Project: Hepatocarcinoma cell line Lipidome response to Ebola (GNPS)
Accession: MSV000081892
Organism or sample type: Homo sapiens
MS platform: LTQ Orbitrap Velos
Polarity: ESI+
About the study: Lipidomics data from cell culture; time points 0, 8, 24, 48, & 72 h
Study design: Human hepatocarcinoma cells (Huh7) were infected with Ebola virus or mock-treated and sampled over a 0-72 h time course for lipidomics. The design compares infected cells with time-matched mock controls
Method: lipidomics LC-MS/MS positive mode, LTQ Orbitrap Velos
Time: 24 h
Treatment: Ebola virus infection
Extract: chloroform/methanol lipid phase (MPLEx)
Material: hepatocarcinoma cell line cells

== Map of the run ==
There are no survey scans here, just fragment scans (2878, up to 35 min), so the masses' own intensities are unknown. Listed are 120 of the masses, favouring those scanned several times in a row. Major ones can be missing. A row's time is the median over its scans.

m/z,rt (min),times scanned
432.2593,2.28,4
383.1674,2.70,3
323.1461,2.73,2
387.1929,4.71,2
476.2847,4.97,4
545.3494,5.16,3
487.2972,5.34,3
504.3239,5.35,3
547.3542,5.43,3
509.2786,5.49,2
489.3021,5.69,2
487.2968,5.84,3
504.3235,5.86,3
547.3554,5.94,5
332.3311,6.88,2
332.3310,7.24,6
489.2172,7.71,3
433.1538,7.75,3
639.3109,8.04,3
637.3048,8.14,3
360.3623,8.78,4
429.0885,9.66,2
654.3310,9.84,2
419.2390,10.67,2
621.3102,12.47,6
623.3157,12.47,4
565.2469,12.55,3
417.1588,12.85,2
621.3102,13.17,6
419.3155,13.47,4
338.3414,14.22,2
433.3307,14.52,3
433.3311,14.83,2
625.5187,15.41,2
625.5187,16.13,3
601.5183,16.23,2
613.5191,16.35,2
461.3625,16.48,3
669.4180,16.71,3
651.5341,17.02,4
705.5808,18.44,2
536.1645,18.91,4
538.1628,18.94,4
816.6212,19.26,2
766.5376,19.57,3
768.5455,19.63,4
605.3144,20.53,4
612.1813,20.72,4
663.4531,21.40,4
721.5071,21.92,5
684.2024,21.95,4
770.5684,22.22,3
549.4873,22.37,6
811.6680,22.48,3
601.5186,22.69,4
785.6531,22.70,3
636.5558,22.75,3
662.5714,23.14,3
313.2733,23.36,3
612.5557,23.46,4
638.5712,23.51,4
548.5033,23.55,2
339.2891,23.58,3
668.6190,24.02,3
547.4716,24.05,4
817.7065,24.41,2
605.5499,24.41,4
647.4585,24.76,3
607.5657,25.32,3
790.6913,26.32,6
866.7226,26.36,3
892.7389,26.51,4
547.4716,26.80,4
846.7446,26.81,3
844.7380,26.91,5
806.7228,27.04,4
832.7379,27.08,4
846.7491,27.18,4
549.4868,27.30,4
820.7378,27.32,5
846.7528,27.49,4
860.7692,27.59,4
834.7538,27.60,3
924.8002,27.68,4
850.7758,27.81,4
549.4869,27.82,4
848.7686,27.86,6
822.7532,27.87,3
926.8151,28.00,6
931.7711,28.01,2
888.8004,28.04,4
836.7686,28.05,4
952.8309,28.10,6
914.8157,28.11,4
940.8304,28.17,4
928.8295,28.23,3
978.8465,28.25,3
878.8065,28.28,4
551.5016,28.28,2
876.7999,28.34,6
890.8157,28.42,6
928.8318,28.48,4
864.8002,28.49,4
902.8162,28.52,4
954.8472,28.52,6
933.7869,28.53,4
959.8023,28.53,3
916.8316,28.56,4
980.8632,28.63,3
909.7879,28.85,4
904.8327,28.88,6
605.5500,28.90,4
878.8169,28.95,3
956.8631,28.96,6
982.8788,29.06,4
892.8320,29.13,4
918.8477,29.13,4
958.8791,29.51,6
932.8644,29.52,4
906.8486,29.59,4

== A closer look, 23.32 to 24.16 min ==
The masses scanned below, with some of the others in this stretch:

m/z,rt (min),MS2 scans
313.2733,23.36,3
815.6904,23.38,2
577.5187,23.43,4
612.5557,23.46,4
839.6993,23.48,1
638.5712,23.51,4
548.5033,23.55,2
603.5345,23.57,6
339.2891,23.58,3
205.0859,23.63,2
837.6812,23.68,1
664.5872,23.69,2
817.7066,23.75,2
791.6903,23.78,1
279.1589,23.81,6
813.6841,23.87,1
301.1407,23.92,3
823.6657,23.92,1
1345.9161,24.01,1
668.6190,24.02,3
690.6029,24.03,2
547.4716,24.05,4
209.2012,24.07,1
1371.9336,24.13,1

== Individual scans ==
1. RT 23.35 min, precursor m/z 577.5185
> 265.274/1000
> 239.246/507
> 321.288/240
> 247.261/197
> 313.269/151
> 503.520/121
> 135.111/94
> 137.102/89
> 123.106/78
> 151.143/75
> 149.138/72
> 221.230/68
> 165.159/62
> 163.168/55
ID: Best ion formula, uncertain: C37H69O4+. Some main peaks are unassigned, so the spectrum may be mixed.

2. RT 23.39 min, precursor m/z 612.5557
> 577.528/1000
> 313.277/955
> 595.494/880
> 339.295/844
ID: Ion formula C37H74NO5+; adduct and structure open. This scan alone may not settle the call.

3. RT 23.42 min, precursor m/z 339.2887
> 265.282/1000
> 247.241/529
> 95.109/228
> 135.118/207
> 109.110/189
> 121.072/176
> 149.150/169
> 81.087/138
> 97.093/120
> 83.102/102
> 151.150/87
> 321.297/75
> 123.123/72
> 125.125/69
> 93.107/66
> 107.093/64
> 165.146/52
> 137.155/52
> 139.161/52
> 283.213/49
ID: Ion formula C21H39O3+; adduct and structure open. This scan alone may not settle the call. Some main peaks are unassigned, so the spectrum may be mixed.

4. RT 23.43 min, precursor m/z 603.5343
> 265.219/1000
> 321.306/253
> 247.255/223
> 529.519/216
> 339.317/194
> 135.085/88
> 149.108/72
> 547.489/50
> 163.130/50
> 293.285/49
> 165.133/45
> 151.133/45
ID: Best ion formula, uncertain: C39H71O4+.

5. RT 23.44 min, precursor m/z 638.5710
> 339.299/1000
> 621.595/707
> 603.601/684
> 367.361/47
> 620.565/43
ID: Ion formula C39H76NO5+; adduct and structure open. This scan alone may not settle the call. Some main peaks are unassigned, so the spectrum may be mixed.

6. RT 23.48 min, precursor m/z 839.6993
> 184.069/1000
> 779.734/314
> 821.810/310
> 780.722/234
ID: Ion formula C49H96N2O6P+; adduct and structure open. This scan alone may not settle the call.

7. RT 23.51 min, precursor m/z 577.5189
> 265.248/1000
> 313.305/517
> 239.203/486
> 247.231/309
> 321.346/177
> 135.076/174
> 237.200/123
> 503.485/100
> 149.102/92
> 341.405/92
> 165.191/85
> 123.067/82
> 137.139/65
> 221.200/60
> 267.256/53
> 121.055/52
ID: Best ion formula, uncertain: C37H69O4+. This scan alone may not settle the call. Some main peaks are unassigned, so the spectrum may be mixed.

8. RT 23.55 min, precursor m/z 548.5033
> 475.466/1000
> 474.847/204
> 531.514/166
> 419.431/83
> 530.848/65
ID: Ion formula C35H66NO3+; adduct and structure open. This scan alone may not settle the call. Some main peaks are unassigned, so the spectrum may be mixed.

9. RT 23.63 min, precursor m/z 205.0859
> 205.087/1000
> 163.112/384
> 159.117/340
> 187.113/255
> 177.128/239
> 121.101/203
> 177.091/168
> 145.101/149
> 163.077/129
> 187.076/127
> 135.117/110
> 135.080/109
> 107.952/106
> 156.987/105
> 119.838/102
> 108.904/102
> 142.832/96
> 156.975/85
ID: Best ion formula, uncertain: C12H13O3+. The call may need more than this one scan.

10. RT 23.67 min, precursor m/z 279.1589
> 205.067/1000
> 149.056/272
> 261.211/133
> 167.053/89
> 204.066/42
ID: Best ion formula, uncertain: C16H23O4+. Some main peaks are unassigned, so the spectrum may be mixed.

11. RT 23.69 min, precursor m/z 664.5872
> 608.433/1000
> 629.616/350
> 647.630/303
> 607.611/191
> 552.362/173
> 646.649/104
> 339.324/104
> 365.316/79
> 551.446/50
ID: Best ion formula, uncertain: C41H78NO5+. This scan alone may not settle the call. Some main peaks are unassigned, so the spectrum may be mixed.

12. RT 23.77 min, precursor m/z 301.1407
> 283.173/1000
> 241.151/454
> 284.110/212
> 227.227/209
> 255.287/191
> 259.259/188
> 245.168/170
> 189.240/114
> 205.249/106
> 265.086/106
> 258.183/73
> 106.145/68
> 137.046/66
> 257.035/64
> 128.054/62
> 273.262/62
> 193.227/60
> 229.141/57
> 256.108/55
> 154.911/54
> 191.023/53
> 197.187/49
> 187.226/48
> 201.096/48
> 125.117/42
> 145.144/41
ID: Best ion formula, uncertain: C16H22NaO4+. This scan alone may not settle the call. Some main peaks are unassigned, so the spectrum may be mixed.

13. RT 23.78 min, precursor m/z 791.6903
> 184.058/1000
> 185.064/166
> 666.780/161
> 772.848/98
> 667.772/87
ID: Best ion formula, uncertain: C45H94N2O6P+. The selected precursor is its M+2 isotope peak.

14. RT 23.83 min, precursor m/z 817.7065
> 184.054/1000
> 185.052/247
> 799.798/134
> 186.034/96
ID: Best ion formula, uncertain: C47H96N2O6P+. The selected precursor is its M+2 isotope peak.

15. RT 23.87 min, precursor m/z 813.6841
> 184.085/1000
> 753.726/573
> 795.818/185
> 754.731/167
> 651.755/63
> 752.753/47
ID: Probably SM 42:2;O2, C47H93N2O6P, as [M+H]+. This scan alone may not settle the call.

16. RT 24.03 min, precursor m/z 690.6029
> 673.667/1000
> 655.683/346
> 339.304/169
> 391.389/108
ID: Ion formula C41H81NNaO5+; adduct and structure open. This ion alone may not settle the call. Some main peaks are unassigned, so the spectrum may be mixed.

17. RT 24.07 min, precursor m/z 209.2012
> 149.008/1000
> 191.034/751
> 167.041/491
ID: Ion formula C13H25N2+; adduct and structure open. This scan alone may not settle the call. Some main peaks are unassigned, so the spectrum may be mixed.

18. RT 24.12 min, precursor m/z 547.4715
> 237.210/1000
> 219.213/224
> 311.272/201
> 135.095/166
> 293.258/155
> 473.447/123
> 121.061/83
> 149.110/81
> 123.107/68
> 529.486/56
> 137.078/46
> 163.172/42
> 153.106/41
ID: Best ion formula, uncertain: C35H63O4+. This scan alone may not settle the call. Some main peaks are unassigned, so the spectrum may be mixed.

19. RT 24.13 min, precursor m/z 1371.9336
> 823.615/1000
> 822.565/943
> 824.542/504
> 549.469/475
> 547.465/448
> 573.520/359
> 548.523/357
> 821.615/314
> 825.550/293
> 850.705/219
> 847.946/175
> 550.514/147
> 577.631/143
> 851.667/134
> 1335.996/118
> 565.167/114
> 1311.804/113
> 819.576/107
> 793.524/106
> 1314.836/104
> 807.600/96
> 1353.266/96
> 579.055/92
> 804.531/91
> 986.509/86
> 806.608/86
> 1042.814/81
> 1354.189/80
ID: Best ion formula, uncertain: C75H137O17P2+. This ion alone may not settle the call. Some main peaks are unassigned, so the spectrum may be mixed.

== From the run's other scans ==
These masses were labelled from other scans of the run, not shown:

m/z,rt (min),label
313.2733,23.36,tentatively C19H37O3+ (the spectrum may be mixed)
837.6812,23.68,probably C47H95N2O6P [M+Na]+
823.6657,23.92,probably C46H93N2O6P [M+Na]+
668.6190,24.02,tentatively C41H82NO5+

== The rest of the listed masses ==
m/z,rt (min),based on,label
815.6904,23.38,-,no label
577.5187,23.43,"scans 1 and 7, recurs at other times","tentatively C37H69O4+ (the spectrum may be mixed) (perhaps background, or a peak's tail)"
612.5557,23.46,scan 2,probably C37H74NO5+
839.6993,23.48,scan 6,probably C49H96N2O6P+
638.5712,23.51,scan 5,probably C39H76NO5+ (the spectrum may be mixed)
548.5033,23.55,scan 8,probably C35H66NO3+ (the spectrum may be mixed)
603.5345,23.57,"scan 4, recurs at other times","tentatively C39H71O4+ (perhaps background, or a peak's tail)"
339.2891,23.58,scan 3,probably C21H39O3+ (the spectrum may be mixed)
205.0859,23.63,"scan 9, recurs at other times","tentatively C12H13O3+ (perhaps background, or a peak's tail)"
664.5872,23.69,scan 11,tentatively C41H78NO5+ (the spectrum may be mixed)
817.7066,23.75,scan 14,perhaps an isotope peak of C47H96N2O6P+
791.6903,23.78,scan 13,perhaps an isotope peak of C45H94N2O6P+
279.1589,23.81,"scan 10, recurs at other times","tentatively C16H23O4+ (the spectrum may be mixed) (perhaps background, or a peak's tail)"
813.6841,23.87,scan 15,"likely SM 42:2;O2, C47H93N2O6P [M+H]+"
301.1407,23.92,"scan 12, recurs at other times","tentatively C16H22NaO4+ (the spectrum may be mixed) (perhaps background, or a peak's tail)"
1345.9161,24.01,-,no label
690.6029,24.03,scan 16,probably C41H81NNaO5+ (the spectrum may be mixed)
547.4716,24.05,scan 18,tentatively C35H63O4+ (the spectrum may be mixed)
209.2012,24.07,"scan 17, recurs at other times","probably C13H25N2+ (the spectrum may be mixed) (perhaps background, or a peak's tail)"
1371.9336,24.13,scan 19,tentatively C75H137O17P2+ (the spectrum may be mixed)